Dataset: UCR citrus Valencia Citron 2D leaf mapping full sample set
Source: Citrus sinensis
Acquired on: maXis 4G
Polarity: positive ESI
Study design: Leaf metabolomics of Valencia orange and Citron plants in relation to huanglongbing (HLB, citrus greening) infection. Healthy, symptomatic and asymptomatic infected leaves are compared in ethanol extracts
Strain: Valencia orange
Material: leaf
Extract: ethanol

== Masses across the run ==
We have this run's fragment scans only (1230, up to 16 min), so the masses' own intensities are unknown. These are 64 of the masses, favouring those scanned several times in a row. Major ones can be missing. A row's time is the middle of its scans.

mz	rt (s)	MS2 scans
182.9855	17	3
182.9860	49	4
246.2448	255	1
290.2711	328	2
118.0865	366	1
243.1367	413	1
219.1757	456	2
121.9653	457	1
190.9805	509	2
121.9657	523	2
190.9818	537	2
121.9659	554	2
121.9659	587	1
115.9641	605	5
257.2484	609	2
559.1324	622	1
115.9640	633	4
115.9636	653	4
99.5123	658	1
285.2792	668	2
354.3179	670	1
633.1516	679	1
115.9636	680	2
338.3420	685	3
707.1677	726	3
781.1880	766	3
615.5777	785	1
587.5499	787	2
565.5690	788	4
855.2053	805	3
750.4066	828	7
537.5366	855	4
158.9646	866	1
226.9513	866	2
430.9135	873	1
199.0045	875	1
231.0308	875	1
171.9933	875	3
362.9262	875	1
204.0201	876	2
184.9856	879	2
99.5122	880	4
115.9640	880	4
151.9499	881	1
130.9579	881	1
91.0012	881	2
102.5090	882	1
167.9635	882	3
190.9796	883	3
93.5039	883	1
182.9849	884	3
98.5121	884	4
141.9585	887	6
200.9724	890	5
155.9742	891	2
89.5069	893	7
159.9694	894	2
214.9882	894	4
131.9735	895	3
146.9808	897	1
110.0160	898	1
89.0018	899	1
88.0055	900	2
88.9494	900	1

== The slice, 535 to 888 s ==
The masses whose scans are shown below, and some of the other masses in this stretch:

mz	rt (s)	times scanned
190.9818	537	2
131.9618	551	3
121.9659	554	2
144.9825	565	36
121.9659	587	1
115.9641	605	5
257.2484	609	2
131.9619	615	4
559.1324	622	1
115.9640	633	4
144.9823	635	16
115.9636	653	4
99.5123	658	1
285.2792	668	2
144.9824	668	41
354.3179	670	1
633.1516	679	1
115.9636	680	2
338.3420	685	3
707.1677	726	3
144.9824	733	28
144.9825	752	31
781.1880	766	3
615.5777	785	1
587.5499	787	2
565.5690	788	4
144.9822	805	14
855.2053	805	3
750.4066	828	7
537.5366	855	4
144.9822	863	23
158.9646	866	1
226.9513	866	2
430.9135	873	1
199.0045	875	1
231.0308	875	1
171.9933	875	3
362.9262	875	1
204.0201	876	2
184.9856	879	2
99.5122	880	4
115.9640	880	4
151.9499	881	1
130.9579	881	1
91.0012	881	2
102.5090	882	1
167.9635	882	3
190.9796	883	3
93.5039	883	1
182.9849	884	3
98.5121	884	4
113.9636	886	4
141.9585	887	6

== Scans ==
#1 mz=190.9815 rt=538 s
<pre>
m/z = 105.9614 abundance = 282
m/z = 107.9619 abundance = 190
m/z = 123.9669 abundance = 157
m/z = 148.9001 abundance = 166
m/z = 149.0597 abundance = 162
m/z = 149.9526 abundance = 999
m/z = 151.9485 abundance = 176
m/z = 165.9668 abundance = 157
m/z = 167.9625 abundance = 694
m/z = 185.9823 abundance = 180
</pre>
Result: Likely inorganic or metal-containing ion. This scan alone may not settle the call.

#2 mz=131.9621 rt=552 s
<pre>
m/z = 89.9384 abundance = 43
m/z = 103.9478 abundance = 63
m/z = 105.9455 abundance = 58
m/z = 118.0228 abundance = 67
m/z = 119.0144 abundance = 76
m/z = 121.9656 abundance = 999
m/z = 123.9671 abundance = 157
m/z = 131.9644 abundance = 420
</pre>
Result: Likely inorganic or metal-containing ion. This scan alone may not settle the call.

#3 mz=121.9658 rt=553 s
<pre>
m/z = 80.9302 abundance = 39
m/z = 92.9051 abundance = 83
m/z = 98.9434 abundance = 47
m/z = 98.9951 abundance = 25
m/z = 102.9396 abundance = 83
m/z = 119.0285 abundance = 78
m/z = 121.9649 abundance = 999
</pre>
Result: Likely inorganic or metal-containing ion. This scan alone may not settle the call.

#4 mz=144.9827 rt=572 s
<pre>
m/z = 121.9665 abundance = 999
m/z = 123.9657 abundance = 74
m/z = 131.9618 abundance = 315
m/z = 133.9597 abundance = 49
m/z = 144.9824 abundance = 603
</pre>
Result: Tentative composition C2H7ClO3P+. This scan alone may not settle the call. Much of the strong signal is not assigned to this ion.

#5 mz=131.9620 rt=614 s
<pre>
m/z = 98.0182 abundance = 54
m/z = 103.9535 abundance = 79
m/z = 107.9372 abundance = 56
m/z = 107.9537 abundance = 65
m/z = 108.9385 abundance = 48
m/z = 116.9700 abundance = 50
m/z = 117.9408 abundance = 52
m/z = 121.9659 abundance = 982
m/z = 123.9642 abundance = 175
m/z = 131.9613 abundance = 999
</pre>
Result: Likely inorganic or metal-containing ion. This scan alone may not settle the call.

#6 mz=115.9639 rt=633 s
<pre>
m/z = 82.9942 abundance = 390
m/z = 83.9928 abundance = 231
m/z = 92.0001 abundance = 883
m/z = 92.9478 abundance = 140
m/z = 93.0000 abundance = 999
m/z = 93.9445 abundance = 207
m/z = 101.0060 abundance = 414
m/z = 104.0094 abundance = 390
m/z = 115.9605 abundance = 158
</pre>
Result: Likely inorganic or metal-containing ion. This scan alone may not settle the call.

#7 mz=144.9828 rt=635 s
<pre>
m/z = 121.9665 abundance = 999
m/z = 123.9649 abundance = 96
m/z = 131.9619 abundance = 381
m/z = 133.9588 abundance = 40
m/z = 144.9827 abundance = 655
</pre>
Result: Tentative composition C5H2N2NaS+. This scan alone may not settle the call. Much of the strong signal is not assigned to this ion.

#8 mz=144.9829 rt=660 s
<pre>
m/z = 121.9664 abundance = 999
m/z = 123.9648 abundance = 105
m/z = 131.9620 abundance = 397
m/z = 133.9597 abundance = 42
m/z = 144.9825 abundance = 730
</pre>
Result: Tentative composition C5H2N2NaS+. This scan alone may not settle the call. Much of the strong signal is not assigned to this ion.

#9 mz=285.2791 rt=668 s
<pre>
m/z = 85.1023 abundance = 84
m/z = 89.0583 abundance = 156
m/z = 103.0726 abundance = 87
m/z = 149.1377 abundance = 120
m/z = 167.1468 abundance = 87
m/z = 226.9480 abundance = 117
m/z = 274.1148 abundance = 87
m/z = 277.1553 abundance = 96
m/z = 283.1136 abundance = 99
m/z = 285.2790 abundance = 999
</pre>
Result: Tentative composition C18H37O2+.

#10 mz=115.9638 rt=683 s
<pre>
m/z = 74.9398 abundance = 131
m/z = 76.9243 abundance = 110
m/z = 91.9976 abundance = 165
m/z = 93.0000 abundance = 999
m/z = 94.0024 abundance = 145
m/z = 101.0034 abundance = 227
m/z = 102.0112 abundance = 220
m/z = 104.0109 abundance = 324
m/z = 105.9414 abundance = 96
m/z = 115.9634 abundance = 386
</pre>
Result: Likely inorganic or metal-containing ion. This scan alone may not settle the call.

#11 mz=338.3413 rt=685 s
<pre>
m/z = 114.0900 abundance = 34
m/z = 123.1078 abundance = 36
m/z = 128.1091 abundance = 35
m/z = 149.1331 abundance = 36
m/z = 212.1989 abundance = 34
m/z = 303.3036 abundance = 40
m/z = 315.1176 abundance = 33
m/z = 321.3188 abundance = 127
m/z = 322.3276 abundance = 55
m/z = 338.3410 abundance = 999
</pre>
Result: Tentative composition C22H44NO+.

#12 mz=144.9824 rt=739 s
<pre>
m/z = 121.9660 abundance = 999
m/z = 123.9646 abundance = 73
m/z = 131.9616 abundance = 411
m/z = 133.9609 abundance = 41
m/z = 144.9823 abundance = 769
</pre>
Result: Likely inorganic or metal-containing ion.

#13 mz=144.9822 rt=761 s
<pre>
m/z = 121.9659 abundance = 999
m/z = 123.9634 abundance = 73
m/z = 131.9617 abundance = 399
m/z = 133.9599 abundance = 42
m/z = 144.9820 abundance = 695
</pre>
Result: Likely inorganic or metal-containing ion.

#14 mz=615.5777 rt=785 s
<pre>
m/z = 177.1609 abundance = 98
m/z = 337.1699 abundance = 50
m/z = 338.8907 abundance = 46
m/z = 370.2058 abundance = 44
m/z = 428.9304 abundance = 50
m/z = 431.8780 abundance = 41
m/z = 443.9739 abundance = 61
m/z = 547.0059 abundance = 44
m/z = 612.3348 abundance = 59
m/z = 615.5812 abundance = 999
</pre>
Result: Ion formula C38H76N2NaO2+; adduct and structure open. Another ion of the same compound would help confirm this.

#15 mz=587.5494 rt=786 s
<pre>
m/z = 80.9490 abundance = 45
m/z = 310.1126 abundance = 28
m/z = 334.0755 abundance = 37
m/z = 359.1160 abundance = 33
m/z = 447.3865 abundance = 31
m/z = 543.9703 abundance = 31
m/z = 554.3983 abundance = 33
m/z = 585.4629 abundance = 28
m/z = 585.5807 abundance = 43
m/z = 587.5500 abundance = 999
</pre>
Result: Ion formula C36H72N2NaO2+; adduct and structure open. Another ion of the same compound would help confirm this.

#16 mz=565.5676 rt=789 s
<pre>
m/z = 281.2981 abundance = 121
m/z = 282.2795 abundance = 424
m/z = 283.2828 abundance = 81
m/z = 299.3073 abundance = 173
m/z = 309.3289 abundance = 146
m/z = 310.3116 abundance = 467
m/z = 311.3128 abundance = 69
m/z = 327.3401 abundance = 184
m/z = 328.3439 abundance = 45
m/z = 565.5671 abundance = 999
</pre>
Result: [M+H]+ of C36H72N2O2; probably N-[2-(hexadecanoylamino)ethyl]octadecanamide, CCCCCCCCCCCCCCCCCC(=O)NCCNC(=O)CCCCCCCCCCCCCCC or a near isomer. Likely class: Fatty Acyls. This scan alone may not settle the call.
Peaks: 282.2795: C18H36NO+ | 299.3073: C18H39N2O+ | 310.3116: C20H40NO+ | 565.5671: C36H73N2O2+ (precursor)

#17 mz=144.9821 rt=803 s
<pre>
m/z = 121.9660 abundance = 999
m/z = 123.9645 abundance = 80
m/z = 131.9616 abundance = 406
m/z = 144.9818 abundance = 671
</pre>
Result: Likely inorganic or metal-containing ion.

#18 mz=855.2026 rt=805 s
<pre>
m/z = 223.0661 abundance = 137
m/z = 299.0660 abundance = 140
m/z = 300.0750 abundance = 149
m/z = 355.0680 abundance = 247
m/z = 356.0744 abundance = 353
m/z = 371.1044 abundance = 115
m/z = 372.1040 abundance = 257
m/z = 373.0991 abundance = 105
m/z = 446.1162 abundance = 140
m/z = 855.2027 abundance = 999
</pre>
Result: Tentative composition C42H40NaO18+. This scan alone may not settle the call.
Peaks: 299.0660: C18H12NaO3+ | 855.2027: C42H40NaO18+ (precursor)

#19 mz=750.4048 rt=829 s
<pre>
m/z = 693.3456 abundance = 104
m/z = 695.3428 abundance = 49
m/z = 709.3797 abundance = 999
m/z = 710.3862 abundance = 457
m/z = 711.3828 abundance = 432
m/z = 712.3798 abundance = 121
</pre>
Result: Candidate ion formulas, none certain: C37H61NNaO13+ 0.08.

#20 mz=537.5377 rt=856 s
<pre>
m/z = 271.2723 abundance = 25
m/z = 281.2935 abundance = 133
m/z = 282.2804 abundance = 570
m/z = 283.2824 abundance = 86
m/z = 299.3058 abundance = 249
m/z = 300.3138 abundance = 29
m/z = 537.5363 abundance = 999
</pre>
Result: Tentatively N-[2-(hexadecanoylamino)ethyl]hexadecanamide, CCCCCCCCCCCCCCCC(=O)NCCNC(=O)CCCCCCCCCCCCCCC or a related isomer (C34H68N2O2, [M+H]+). Likely class: Fatty Acyls.
Peaks: 271.2723: C16H35N2O+ | 281.2935: C18H37N2+ | 282.2804: C18H36NO+ | 299.3058: C18H39N2O+ | 537.5363: C34H69N2O2+ (precursor)

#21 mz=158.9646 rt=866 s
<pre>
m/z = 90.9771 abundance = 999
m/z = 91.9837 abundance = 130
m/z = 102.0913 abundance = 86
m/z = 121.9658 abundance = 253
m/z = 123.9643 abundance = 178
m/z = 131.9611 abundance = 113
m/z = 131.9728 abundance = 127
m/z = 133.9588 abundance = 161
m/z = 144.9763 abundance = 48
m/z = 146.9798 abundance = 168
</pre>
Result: Likely salt cluster ion.

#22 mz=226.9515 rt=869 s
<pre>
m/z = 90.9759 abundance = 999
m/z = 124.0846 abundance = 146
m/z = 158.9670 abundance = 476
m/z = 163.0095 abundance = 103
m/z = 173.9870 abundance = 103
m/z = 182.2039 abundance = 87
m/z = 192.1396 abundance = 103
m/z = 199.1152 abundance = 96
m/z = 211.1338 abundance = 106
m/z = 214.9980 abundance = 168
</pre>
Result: Likely salt cluster ion. This scan alone may not settle the call.

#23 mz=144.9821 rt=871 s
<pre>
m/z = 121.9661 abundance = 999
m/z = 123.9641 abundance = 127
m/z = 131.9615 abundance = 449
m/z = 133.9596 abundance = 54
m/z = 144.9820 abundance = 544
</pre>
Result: Likely inorganic or metal-containing ion.

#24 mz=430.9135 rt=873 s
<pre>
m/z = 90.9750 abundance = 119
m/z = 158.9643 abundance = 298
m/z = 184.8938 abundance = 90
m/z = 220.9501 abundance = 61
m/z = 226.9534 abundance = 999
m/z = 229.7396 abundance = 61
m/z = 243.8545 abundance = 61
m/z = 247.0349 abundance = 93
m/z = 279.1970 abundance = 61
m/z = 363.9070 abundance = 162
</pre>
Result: Likely salt cluster ion.

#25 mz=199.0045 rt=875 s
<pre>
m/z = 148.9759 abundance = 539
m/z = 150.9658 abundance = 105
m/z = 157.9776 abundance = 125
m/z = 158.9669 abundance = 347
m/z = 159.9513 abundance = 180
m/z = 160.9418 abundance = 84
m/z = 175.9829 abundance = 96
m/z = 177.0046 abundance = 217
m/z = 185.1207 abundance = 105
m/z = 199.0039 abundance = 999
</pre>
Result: Likely inorganic or metal-containing ion. This scan alone may not settle the call.

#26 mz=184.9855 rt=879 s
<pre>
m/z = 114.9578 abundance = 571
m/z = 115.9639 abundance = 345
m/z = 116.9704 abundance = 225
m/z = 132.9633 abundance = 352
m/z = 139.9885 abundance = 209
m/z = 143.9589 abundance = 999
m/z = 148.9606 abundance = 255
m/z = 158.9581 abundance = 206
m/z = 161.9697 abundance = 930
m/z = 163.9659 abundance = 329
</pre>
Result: Likely inorganic or metal-containing ion.

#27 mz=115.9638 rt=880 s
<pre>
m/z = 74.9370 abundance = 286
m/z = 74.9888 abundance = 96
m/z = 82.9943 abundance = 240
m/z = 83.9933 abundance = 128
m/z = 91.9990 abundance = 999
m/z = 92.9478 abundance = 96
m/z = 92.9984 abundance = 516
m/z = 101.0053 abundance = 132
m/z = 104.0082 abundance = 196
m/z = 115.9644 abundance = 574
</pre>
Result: Likely inorganic or metal-containing ion. This scan alone may not settle the call.

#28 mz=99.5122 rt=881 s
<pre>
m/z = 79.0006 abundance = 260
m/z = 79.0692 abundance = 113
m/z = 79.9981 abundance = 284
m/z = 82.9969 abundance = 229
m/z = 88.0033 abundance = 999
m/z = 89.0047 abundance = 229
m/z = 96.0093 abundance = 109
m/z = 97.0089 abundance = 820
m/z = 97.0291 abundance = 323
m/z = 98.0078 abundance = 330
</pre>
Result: Unknown.

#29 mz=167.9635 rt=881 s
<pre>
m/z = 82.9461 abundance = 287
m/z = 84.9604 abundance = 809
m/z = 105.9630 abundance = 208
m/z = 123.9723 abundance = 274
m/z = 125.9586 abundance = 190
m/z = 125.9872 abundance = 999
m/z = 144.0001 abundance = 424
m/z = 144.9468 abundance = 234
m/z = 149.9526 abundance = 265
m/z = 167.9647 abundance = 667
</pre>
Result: Likely inorganic or metal-containing ion.

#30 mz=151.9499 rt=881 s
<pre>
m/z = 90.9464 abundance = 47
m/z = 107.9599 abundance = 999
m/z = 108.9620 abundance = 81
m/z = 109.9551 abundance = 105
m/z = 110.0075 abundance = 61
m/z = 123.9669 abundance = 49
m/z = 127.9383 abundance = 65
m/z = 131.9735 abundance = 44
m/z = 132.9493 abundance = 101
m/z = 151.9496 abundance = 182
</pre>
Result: Likely inorganic or metal-containing ion.

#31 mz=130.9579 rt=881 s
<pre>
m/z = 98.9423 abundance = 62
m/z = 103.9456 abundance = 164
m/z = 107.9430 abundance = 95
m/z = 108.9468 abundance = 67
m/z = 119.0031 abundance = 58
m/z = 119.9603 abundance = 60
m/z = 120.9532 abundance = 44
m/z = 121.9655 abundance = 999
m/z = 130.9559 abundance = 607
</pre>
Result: Likely inorganic or metal-containing ion.

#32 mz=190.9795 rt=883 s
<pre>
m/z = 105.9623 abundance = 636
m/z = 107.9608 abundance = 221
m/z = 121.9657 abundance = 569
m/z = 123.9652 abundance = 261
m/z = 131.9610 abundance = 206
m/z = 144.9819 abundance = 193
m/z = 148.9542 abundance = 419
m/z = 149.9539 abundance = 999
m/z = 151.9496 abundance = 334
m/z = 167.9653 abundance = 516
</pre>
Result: Likely inorganic or metal-containing ion.

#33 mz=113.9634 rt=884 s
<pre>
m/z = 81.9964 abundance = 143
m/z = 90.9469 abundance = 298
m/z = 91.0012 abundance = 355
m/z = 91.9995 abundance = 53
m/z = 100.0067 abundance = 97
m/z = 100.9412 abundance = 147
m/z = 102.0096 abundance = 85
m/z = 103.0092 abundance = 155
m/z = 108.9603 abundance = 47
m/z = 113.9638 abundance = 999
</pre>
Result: Likely iron adduct ion: FeC2H4NO+. This scan alone may not settle the call.

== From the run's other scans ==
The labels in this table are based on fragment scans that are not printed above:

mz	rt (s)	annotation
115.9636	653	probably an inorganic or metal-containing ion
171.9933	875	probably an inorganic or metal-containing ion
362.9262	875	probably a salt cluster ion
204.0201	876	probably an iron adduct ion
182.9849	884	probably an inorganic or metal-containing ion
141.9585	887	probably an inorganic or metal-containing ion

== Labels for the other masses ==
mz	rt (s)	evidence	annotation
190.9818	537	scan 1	probably an inorganic or metal-containing ion
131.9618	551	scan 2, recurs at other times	probably an inorganic or metal-containing ion (perhaps background, or a peak's tail)
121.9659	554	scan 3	probably an inorganic or metal-containing ion
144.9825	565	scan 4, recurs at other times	tentatively C2H7ClO3P+ (the spectrum may be mixed) (perhaps background, or a peak's tail)
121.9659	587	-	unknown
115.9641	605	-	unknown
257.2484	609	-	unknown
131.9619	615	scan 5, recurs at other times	probably an inorganic or metal-containing ion (perhaps background, or a peak's tail)
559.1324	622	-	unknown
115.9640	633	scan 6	probably an inorganic or metal-containing ion
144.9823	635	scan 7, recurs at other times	tentatively C5H2N2NaS+ (the spectrum may be mixed) (perhaps background, or a peak's tail)
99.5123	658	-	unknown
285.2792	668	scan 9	tentatively C18H37O2+
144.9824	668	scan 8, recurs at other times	tentatively C5H2N2NaS+ (the spectrum may be mixed) (perhaps background, or a peak's tail)
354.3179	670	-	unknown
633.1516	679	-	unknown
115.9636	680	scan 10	probably an inorganic or metal-containing ion
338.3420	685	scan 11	tentatively C22H44NO+
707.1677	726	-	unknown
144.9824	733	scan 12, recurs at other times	probably an inorganic or metal-containing ion (perhaps background, or a peak's tail)
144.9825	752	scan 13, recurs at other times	probably an inorganic or metal-containing ion (perhaps background, or a peak's tail)
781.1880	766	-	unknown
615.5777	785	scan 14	probably C38H76N2NaO2+
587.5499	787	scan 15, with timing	probably [M+Na]+ of the molecule that gives 565.5690 (likely N-[2-(hexadecanoylamino)ethyl]octadecanamide or an isomer), usually a lab contaminant
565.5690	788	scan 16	likely N-[2-(hexadecanoylamino)ethyl]octadecanamide or an isomer, C36H72N2O2 [M+H]+, usually a lab contaminant
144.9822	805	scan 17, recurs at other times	probably an inorganic or metal-containing ion (perhaps background, or a peak's tail)
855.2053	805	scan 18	tentatively C42H40NaO18+
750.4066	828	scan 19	unknown
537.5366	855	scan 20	tentatively N-[2-(hexadecanoylamino)ethyl]hexadecanamide or an isomer, C34H68N2O2 [M+H]+, usually a lab contaminant
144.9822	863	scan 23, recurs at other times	probably an inorganic or metal-containing ion (perhaps background, or a peak's tail)
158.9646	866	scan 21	probably a salt cluster ion
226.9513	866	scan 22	probably a salt cluster ion
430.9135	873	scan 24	probably a salt cluster ion
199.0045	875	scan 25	probably an inorganic or metal-containing ion
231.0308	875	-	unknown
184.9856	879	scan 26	probably an inorganic or metal-containing ion
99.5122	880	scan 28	unknown
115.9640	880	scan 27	probably an inorganic or metal-containing ion
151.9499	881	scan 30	probably an inorganic or metal-containing ion
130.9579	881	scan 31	probably an inorganic or metal-containing ion
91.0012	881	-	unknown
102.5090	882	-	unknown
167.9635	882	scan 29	probably an inorganic or metal-containing ion
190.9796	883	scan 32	probably an inorganic or metal-containing ion
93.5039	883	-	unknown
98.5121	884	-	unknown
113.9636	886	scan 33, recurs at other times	probably an iron adduct ion (perhaps background, or a peak's tail)

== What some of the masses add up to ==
- At 788 s, 2 masses probably come from one molecule, likely N-[2-(hexadecanoylamino)ethyl]octadecanamide or an isomer (C36H72N2O2), usually a lab contaminant: 565.5690 [M+H]+ and 587.5499 [M+Na]+.